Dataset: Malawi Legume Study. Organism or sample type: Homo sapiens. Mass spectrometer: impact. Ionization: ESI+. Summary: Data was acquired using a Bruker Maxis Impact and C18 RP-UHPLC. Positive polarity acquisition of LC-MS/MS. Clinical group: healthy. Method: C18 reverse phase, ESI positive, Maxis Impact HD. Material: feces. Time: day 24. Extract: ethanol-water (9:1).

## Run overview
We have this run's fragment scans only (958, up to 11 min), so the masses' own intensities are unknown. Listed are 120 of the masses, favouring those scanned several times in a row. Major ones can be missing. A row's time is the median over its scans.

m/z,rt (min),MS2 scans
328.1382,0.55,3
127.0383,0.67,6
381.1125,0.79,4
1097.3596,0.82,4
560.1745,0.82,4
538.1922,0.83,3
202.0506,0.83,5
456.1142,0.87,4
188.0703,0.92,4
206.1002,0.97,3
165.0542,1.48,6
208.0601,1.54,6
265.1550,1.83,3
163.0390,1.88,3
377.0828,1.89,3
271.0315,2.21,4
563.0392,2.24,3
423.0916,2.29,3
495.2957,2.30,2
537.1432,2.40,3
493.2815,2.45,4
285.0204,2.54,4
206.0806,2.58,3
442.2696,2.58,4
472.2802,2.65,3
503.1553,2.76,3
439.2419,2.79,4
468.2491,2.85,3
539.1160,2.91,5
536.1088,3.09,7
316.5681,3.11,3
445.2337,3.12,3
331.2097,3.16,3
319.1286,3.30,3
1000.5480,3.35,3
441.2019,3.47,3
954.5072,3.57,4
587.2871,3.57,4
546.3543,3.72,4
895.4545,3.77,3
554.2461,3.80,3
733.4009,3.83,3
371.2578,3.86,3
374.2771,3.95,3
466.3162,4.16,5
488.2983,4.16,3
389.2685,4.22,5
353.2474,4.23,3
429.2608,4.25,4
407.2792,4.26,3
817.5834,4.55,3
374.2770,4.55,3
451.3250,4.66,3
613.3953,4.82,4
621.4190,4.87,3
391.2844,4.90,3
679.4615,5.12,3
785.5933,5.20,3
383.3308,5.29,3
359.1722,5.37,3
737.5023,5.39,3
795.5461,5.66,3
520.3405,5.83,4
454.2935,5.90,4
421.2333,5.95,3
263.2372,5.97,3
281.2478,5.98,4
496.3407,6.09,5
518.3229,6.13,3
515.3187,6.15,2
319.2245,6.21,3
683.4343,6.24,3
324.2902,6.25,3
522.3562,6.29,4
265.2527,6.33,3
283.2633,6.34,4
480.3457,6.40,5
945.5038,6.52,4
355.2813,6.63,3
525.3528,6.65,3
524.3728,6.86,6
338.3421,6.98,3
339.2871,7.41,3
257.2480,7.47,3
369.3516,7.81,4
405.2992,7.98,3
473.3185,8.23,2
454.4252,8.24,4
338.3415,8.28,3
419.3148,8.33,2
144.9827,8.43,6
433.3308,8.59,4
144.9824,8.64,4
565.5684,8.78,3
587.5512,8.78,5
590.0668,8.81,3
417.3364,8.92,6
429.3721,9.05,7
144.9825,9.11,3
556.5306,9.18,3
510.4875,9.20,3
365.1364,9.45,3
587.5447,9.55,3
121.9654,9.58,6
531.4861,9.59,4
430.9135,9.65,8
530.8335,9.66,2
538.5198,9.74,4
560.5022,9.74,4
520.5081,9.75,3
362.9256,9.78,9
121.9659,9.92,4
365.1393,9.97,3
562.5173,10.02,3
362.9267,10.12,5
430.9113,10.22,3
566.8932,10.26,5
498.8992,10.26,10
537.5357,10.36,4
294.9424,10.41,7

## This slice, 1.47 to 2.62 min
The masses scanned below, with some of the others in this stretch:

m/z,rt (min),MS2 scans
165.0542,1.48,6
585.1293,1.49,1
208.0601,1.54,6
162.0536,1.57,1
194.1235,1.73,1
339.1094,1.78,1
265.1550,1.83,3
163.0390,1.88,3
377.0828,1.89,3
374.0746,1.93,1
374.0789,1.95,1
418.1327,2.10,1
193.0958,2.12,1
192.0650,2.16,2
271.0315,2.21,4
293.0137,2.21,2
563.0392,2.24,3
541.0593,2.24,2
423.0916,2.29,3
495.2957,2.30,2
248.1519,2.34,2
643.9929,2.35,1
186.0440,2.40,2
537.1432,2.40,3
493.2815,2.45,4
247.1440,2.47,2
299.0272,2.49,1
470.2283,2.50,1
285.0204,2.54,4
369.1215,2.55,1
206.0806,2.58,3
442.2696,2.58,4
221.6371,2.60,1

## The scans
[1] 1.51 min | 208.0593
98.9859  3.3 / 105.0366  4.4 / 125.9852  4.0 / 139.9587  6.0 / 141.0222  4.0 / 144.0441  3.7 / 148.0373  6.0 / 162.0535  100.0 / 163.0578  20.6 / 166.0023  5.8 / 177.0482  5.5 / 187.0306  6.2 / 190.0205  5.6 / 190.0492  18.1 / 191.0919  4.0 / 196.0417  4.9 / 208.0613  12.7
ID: The ion is C10H10NO4+. A better scan would help confirm this.

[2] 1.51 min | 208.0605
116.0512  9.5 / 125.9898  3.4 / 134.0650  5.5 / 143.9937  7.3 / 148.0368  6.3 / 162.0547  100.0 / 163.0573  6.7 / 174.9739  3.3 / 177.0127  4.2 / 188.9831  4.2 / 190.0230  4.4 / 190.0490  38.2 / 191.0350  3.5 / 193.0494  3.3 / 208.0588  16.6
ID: Likely formula C10H9NO4 ([M+H]+, ion C10H10NO4+). A better scan would help confirm this. Confidence 0.92.
Peak assignments: 162.0547 C9H8NO2+ loss of CH2O2 | 190.0490 C10H8NO3+ loss of H2O | 208.0588 precursor

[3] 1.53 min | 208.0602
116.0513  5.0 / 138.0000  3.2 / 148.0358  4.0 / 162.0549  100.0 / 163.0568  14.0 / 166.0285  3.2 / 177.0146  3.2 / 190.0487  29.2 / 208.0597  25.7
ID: Likely formula C10H9NO4 ([M+H]+, ion C10H10NO4+). A better scan would help confirm this. Confidence 0.92.
Candidates for C10H9NO4 [M+H]+, with the chance of each: 2-(6-hydroxy-2-oxo-1,3-dihydroindol-3-yl)acetic acid, O=C(O)CC1C(=O)Nc2cc(O)ccc21, p=15% | 2-(5-hydroxy-2-oxo-1,3-dihydroindol-3-yl)acetic acid, O=C(O)CC1C(=O)Nc2ccc(O)cc21 (in silico), p=6% | none of these, p=79%
Peak assignments: 162.0549 C9H8NO2+ loss of CH2O2 | 190.0487 C10H8NO3+ loss of H2O | 208.0597 precursor

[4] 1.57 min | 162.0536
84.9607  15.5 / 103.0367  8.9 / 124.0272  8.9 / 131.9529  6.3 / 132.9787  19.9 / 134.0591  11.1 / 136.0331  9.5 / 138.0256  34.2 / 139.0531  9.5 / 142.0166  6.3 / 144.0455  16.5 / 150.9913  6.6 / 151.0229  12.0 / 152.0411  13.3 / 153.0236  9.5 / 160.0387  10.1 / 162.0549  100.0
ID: Ion formula probably C9H8NO2+. A better scan would help confirm this.

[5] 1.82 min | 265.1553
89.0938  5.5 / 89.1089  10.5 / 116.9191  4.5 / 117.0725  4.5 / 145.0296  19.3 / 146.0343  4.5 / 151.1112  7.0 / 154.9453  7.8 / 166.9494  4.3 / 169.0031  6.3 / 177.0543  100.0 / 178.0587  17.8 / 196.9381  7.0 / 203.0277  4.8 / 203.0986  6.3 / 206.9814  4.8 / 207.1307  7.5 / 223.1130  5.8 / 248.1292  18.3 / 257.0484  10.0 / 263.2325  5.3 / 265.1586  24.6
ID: [M+H]+ of C14H20N2O3; probably Feruloylputrescine, COc1cc(C=CC(=O)NCCCCN)ccc1O or a near isomer. A better scan would help confirm this. Confidence 0.71.
Candidates for C14H20N2O3 [M+H]+, with the chance of each: Feruloylputrescine, COc1cc(C=CC(=O)NCCCCN)ccc1O, p=42% | COc1ccc(C=CC(=O)NCCCCN)cc1O, p=17% | none of these, p=41%
Peak assignments: 145.0296 C9H5O2+ | 151.1112 C10H15O+ | 177.0543 C10H9O3+ loss of C4H12N2 | 248.1292 C14H18NO3+ loss of NH3

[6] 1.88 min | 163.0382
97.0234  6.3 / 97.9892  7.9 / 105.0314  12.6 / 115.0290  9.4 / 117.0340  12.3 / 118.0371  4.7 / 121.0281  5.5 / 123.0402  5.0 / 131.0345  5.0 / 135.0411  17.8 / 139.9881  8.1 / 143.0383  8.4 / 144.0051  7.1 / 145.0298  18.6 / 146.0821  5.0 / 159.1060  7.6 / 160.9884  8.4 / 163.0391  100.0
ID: Likely formula C9H6O3 ([M+H]+, ion C9H7O3+).

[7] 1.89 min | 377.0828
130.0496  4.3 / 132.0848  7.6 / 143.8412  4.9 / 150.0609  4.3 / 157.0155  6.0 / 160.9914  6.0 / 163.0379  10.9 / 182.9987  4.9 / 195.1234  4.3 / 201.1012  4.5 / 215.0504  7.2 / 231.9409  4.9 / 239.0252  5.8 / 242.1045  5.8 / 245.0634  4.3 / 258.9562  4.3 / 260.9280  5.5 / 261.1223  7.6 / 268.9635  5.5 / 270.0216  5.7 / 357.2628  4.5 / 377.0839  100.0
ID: Ion formula probably C16H18NaO9+. A better scan would help confirm this.

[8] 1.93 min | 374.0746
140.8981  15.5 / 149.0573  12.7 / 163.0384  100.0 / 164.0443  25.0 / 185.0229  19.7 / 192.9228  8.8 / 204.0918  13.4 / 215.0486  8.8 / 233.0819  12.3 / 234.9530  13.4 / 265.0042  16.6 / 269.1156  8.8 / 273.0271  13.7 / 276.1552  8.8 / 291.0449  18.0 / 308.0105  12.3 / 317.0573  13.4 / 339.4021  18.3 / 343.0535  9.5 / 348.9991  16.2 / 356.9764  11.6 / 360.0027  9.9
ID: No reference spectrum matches. Formula: undetermined.

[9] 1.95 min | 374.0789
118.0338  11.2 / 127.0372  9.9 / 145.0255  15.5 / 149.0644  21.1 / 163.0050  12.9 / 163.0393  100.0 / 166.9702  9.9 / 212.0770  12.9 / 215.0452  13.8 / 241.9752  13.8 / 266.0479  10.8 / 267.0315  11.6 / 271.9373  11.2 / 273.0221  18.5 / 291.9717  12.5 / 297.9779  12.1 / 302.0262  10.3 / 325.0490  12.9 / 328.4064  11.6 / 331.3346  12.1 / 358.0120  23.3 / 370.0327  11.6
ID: Ion formula probably C19H17ClNO5+.

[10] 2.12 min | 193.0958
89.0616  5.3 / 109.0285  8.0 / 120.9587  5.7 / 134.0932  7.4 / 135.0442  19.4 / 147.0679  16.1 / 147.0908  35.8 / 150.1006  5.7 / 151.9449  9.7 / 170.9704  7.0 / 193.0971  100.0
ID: Ion formula probably C10H13N2O2+. A better scan would help confirm this. Confidence 0.89.
Peak assignments: 109.0285 C6H5O2+ loss of C4H8N2 | 135.0442 C8H7O2+ loss of C2H6N2 | 147.0908 C9H11N2+ loss of CH2O2 | 193.0971 precursor

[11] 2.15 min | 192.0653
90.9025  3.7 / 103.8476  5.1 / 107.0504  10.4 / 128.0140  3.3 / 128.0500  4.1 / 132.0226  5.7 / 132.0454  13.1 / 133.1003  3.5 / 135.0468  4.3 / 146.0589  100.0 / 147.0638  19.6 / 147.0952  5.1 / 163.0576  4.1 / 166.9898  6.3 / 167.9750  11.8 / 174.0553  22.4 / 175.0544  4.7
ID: Tentatively (2-oxo-2,3-dihydro-1H-indol-3-yl)acetic acid, O=C(O)CC1C(O)=Nc2ccccc21 (C10H9NO3, [M+H]+). A better scan would help confirm this. Confidence 0.57.
Candidates for C10H9NO3 [M+H]+, with the chance of each: (2-oxo-2,3-dihydro-1H-indol-3-yl)acetic acid, O=C(O)CC1C(O)=Nc2ccccc21, p=57% | 5-hydroxyindole-3-acetic acid, O=C(O)Cc1c[nH]c2ccc(O)cc12, p=4% | none of these, p=39%
Peak assignments: 107.0504 C7H7O+ loss of C3H3NO2 | 128.0500 C9H6N+ loss of CH2O2 + H2O | 132.0454 C8H6NO+ loss of C2H4O2 | 146.0589 C9H8NO+ loss of CH2O2 | 174.0553 C10H8NO2+ loss of H2O

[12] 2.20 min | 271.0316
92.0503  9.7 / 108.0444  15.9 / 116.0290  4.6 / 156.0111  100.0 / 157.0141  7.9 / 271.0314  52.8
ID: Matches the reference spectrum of sulfamethizole. Formula C9H10N4O2S2, ion [M+H]+, structure Cc1nnc(NS(=O)(=O)c2ccc(N)cc2)s1.
Peak assignments: 92.0503 C6H6N+ (*c1ccc(N)cc1) | 108.0444 C6H6NO+ | 156.0111 C6H6NO2S+ (*S(=O)(=O)c1ccc(N)cc1) | 271.0314 precursor

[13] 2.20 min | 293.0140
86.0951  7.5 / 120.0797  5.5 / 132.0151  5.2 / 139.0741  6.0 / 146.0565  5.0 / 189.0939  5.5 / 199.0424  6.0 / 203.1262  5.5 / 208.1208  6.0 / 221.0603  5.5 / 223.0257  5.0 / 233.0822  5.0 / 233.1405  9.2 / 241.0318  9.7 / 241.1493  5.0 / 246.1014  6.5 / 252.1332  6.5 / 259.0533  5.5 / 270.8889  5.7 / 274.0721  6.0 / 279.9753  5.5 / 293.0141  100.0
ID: Elutes with scan 12, and the two masses fit one molecule, C9H10N4O2S2, as [M+H]+ there and [M+Na]+ here. That would make the ion C9H10N4NaO2S2+.

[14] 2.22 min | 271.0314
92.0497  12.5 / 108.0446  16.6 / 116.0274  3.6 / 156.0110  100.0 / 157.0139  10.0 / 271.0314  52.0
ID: C9H10N4O2S2, seen as [M+H]+. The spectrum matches sulfamethizole, s1c(C)nnc1NS(=O)(=O)c1ccc(N)cc1 (MSI level 2). Regioisomers cannot be ruled out by MS2.
Peak assignments: 92.0497 C6H6N+ (*c1ccc(N)cc1) | 108.0446 C6H6NO+ | 116.0274 C3H6N3S+ | 156.0110 C6H6NO2S+ (*S(=O)(=O)c1ccc(N)cc1) | 271.0314 precursor

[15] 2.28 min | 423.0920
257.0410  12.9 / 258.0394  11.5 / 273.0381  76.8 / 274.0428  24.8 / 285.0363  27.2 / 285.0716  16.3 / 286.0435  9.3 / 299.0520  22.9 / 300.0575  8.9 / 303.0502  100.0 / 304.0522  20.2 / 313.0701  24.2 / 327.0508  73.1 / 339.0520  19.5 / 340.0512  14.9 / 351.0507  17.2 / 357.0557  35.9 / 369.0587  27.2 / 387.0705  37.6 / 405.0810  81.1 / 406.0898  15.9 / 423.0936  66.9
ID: Tentative: Mangiferin (C19H18O11, [M+H]+), O=c1c2cc(O)c(O)cc2oc2cc(O)c(C3OC(CO)C(O)C(O)C3O)c(O)c12, or a close isomer. Ambiguous: 2-C-beta-Glucofuranosylmangiferin (O=c1c2cc(O)c(O)cc2oc2cc(O)c(C3OC(C(O)CO)C(O)C3O)c(O)c12) fits too.
Peak assignments: 273.0381 C14H9O6+ | 303.0502 C15H11O7+ | 313.0701 C17H13O6+ | 327.0508 C17H11O7+ | 339.0520 C18H11O7+ | 351.0507 C19H11O7+ | 369.0587 C19H13O8+ loss of 3 H2O | 387.0705 C19H15O9+ loss of 2 H2O | 405.0810 C19H17O10+ loss of H2O | 423.0936 precursor

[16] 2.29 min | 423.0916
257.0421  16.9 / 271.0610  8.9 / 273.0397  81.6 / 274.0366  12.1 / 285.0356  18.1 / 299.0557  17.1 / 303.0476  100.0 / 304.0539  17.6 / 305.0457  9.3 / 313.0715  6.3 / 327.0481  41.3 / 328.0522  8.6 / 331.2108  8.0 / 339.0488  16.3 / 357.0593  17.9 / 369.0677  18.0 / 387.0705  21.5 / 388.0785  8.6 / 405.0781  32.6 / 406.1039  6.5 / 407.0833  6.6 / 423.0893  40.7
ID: C19H18O11, [M+H]+: Mangiferin or an isomer (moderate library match). O=c1c2cc(O)c(O)cc2oc2cc(O)c(C3OC(CO)C(O)C(O)C3O)c(O)c12 Could also be 2-C-beta-Glucofuranosylmangiferin (O=c1c2cc(O)c(O)cc2oc2cc(O)c(C3OC(C(O)CO)C(O)C3O)c(O)c12).
Peak assignments: 273.0397 C14H9O6+ | 299.0557 C16H11O6+ | 303.0476 C15H11O7+ | 313.0715 C17H13O6+ | 327.0481 C17H11O7+ | 339.0488 C18H11O7+ | 357.0593 C18H13O8+ | 387.0705 C19H15O9+ loss of 2 H2O | 423.0893 precursor

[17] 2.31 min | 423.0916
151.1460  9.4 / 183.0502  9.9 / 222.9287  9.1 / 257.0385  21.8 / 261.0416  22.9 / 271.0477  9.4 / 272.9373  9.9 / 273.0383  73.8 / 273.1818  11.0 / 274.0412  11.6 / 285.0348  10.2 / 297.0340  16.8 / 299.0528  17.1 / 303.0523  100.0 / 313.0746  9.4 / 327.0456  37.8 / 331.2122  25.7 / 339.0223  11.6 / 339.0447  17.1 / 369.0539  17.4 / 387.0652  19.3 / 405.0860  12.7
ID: [M+H]+ of C19H18O11; probably Mangiferin, O=c1c2cc(O)c(O)cc2oc2cc(O)c(C3OC(CO)C(O)C(O)C3O)c(O)c12 or a near isomer. Confidence 0.88.
Candidates for C19H18O11 [M+H]+, with the chance of each: Mangiferin, O=c1c2cc(O)c(O)cc2oc2cc(O)c(C3OC(CO)C(O)C(O)C3O)c(O)c12, p=28% | Isomangiferin, O=c1c2cc(O)c(O)cc2oc2c(C3OC(CO)C(O)C(O)C3O)c(O)cc(O)c12, p=10% | 2-C-beta-Glucofuranosylmangiferin, O=c1c2cc(O)c(O)cc2oc2cc(O)c(C3OC(C(O)CO)C(O)C3O)c(O)c12, p=7% | O=c1c2cc(O)c(C3OC(CO)C(O)C(O)C3O)c(O)c2oc2c(O)ccc(O)c12, p=3% | O=c1c2c(O)cc(O)cc2oc2cc(O)c(C3OC(CO)C(O)C(O)C3O)c(O)c12, p=3% | none of these, p=49%
Peak assignments: 183.0502 C5H11O7+ | 261.0416 C13H9O6+ | 273.0383 C14H9O6+ | 299.0528 C16H11O6+ | 303.0523 C15H11O7+

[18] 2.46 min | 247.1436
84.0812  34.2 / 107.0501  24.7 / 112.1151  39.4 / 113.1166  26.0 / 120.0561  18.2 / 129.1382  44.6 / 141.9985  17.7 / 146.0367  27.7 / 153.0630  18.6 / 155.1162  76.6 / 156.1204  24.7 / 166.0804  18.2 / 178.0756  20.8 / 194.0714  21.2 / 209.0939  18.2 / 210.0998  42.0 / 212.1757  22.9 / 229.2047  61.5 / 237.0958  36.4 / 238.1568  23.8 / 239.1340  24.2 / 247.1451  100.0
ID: Ion formula probably C14H19N2O2+. A better scan would help confirm this. Much of the strong signal is not assigned to this ion.

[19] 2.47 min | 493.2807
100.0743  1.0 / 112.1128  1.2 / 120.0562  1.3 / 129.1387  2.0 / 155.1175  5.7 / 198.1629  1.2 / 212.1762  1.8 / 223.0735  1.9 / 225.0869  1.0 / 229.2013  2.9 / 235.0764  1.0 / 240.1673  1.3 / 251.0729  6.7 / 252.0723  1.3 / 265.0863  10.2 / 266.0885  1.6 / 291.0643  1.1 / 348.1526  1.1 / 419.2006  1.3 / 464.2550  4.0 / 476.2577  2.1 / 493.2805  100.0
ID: Ion formula probably C28H37N4O4+. Confidence 0.72.
Candidates for C28H36N4O4 [M+H]+, with the chance of each: O=C1C2c3cc(ccc3OC2c2ccc(O)cc2)C2CC(O)=NCCCN1CCCCNCCCN2, p=35% | O=C1CC2NCCCNCCCCN(CCCN1)C(=O)C=Cc1ccc(O)c(c1)Oc1ccc2cc1, p=6% | O=C1CC2NCCCNCCCCN(CCCN1)C(=O)C1c3c(cccc32)OC1c1ccc(O)cc1, p=5% | none of these, p=54%
Peak assignments: 112.1128 C7H14N+ | 120.0562 C6H6N3+ | 129.1387 C7H17N2+ | 155.1175 C8H15N2O+ | 212.1762 C11H22N3O+ | 225.0869 C10H13N2O4+ | 229.2013 C11H25N4O+ | 235.0764 C16H11O2+ | 265.0863 C17H13O3+ | 291.0643 C18H11O4+ | 464.2550 C27H34N3O4+ loss of CH3N | 476.2577 C28H34N3O4+ loss of NH3 | 493.2805 precursor

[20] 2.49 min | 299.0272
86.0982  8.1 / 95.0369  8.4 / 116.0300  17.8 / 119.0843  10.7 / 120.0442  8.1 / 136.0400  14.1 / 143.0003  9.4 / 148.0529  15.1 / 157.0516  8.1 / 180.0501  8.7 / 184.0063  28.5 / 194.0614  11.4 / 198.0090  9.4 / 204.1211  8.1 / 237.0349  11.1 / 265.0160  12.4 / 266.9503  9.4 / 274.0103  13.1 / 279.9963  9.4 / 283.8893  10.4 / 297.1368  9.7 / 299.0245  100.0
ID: The ion is C10H11N4O3S2+. A better scan would help confirm this.

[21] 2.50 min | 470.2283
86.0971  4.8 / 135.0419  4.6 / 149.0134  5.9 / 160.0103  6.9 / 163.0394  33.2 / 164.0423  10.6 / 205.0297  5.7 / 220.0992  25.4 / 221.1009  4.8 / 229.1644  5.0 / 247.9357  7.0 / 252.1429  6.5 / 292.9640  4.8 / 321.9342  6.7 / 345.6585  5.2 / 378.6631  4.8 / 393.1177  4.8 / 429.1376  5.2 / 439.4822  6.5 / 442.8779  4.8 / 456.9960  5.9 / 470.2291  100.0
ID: [M+H]+ of C25H31N3O6; a weak lead is Di-caffeoyl-spermidine, O=C(C=Cc1ccc(O)c(O)c1)NCCCCNCCCNC(=O)C=Cc1ccc(O)c(O)c1 or something close to it.

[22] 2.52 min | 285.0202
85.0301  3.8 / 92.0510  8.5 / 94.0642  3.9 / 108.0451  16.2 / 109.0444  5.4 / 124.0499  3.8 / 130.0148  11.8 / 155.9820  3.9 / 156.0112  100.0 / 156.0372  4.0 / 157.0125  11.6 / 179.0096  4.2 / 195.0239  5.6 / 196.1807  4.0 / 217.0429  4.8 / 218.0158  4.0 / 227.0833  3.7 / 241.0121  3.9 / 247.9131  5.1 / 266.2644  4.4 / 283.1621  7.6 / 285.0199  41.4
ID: Tentatively Sulfaclozine, Nc1ccc(S(=O)(=O)Nc2cncc(Cl)n2)cc1 (C10H9ClN4O2S, [M+H]+). Confidence 0.56. Class: Benzene and substituted derivatives.
Candidates for C10H9ClN4O2S [M+H]+, with the chance of each: Sulfaclozine, Nc1ccc(S(=O)(=O)Nc2cncc(Cl)n2)cc1, p=56% | Sulfachloropyridazine, Nc1ccc(S(=O)(=O)Nc2ccc(Cl)nn2)cc1, p=34% | sulfachlorpyrazine, Nc1ccc(S(=O)(=O)Nc2cnc(Cl)cn2)cc1, p=5% | none of these, p=5%
Peak assignments: 108.0451 C6H6NO+ | 156.0112 C6H6NO2S+ | 195.0239 C8H7N2O2S+ loss of C2H3ClN2 | 218.0158 C7H9ClN3OS+ loss of C3HNO | 285.0199 precursor

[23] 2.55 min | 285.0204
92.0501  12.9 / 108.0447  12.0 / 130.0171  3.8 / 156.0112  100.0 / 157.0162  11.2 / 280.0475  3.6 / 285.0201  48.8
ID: C10H9ClN4O2S, seen as [M+H]+. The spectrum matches Sulfachloropyridazine, Nc1ccc(S(=O)(=O)Nc2ccc(Cl)nn2)cc1 (MSI level 2). Alternative with the same formula: Sulfaclozine (Nc1ccc(S(=O)(=O)Nc2cncc(Cl)n2)cc1).
Peak assignments: 92.0501 C6H6N+ | 108.0447 C6H6NO+ | 130.0171 C4H5ClN3+ | 156.0112 C6H6NO2S+ | 285.0201 precursor

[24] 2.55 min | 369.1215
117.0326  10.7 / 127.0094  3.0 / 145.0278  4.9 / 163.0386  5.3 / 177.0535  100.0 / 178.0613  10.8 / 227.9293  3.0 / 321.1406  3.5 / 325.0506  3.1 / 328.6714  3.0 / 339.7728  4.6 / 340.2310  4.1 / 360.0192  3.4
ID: [M+H]+ of C17H20O9; a weak lead is 3-O-Feruloylquinic acid, COc1cc(C=CC(=O)OC2CC(O)(C(=O)O)CC(O)C2O)ccc1O or something close to it. A better scan would help confirm this. Confidence 0.61.
Candidates for C17H20O9 [M+H]+, with the chance of each: 3-O-Feruloylquinic acid, COc1cc(C=CC(=O)OC2CC(O)(C(=O)O)CC(O)C2O)ccc1O, p=23% | Methyl chlorogenate, COC(=O)C1(O)CC(O)C(O)C(OC(=O)C=Cc2ccc(O)c(O)c2)C1, p=20% | 4-Feruloylquinic acid, COc1cc(C=CC(=O)OC2C(O)CC(O)(C(=O)O)CC2O)ccc1O, p=12% | none of these, p=45%
Peak assignments: 117.0326 C8H5O+ | 145.0278 C9H5O2+ | 163.0386 C9H7O3+ | 177.0535 C10H9O3+

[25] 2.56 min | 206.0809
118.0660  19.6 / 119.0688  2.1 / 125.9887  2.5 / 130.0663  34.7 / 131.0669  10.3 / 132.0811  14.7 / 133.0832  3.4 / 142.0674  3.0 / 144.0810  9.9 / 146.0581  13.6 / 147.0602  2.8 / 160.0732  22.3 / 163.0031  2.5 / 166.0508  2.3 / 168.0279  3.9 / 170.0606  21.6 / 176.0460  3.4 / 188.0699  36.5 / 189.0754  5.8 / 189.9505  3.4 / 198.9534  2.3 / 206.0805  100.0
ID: Indolelactic acid, C11H11NO3, [M+H]+, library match (level 2). SMILES O=C(O)C(O)Cc1c[nH]c2ccccc12 A positional isomer or stereoisomer could give the same spectrum.
Peak assignments: 118.0660 C8H8N+ (*c1c[nH]c2ccccc12) | 130.0663 C9H8N+ indolylmethyl (quinolinium) | 132.0811 C9H10N+ (*Cc1c[nH]c2ccccc12) | 144.0810 C10H10N+ loss of CH2O3 | 170.0606 C11H8NO+ loss of 2 H2O | 188.0699 C11H10NO2+ loss of H2O | 206.0805 precursor

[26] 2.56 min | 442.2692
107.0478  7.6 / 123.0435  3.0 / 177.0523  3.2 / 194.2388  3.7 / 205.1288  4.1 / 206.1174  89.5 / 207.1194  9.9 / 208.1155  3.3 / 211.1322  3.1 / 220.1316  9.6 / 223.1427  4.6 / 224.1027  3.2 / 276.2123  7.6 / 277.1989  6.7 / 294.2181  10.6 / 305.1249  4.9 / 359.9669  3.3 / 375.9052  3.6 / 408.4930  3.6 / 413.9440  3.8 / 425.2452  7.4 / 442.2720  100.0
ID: Ion formula probably C25H36N3O4+. A better scan would help confirm this. Confidence 0.77.
Peak assignments: 206.1174 C12H16NO2+ | 220.1316 C13H18NO2+ | 223.1427 C12H19N2O2+ | 294.2181 C16H28N3O2+ | 425.2452 C25H33N2O4+ loss of NH3 | 442.2720 precursor

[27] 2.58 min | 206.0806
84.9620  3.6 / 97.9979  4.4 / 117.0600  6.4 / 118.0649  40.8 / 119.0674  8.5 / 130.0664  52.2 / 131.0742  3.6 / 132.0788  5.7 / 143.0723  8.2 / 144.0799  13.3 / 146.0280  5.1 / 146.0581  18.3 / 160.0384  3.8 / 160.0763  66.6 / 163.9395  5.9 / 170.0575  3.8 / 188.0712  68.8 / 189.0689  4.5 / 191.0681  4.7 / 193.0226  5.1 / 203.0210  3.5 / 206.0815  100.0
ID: Level 2: Indolelactic acid | C11H11NO3 | [M+H]+ | O=C(O)C(O)Cc1c[nH]c2ccccc12 A positional isomer or stereoisomer could give the same spectrum.
Peak assignments: 118.0649 C8H8N+ (*c1c[nH]c2ccccc12) | 130.0664 C9H8N+ indolylmethyl (quinolinium) | 144.0799 C10H10N+ loss of CH2O3 | 160.0763 C10H10NO+ loss of CH2O2 | 188.0712 C11H10NO2+ loss of H2O | 206.0815 precursor

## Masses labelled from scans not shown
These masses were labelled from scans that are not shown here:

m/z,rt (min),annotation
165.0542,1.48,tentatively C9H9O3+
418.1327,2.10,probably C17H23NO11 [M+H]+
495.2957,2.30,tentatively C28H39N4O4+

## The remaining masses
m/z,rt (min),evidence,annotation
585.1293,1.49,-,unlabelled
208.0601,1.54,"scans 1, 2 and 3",probably C10H9NO4 [M+H]+
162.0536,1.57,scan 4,tentatively C9H8NO2+
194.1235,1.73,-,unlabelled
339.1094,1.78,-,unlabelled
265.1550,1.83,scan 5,"likely Feruloylputrescine or an isomer, C14H20N2O3 [M+H]+"
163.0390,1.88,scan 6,probably C9H6O3 [M+H]+
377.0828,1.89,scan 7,tentatively C16H18NaO9+
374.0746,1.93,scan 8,unlabelled
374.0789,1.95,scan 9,tentatively C19H17ClNO5+
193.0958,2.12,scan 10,tentatively C10H13N2O2+
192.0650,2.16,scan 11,"tentatively (2-oxo-2,3-dihydro-1H-indol-3-yl)acetic acid, C10H9NO3 [M+H]+"
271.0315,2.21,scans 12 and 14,"putatively sulfamethizole, C9H10N4O2S2 [M+H]+, often an added standard"
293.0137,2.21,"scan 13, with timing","probably [M+Na]+ of the molecule that gives 271.0315 (putatively sulfamethizole), often an added standard"
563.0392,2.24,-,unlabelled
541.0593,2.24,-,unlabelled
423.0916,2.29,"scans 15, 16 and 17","likely Mangiferin or an isomer, C19H18O11 [M+H]+"
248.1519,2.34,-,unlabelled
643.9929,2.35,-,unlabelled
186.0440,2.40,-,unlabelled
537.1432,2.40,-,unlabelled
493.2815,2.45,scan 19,tentatively C28H37N4O4+
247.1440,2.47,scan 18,tentatively C14H19N2O2+ (the spectrum may be mixed)
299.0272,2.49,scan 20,probably C10H11N4O3S2+
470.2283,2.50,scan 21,"tentatively Di-caffeoyl-spermidine or an isomer, C25H31N3O6 [M+H]+"
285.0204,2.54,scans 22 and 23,"putatively Sulfachloropyridazine or an isomer, C10H9ClN4O2S [M+H]+, often an added standard"
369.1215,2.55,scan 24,"tentatively 3-O-Feruloylquinic acid or an isomer, C17H20O9 [M+H]+"
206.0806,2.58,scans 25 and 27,"putatively Indolelactic acid, C11H11NO3 [M+H]+"
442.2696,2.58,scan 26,tentatively C25H36N3O4+
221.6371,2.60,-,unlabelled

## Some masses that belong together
- At 2.21 min, 2 masses probably come from one molecule, putatively sulfamethizole (C9H10N4O2S2), often an added standard: 271.0315 [M+H]+ and 293.0137 [M+Na]+.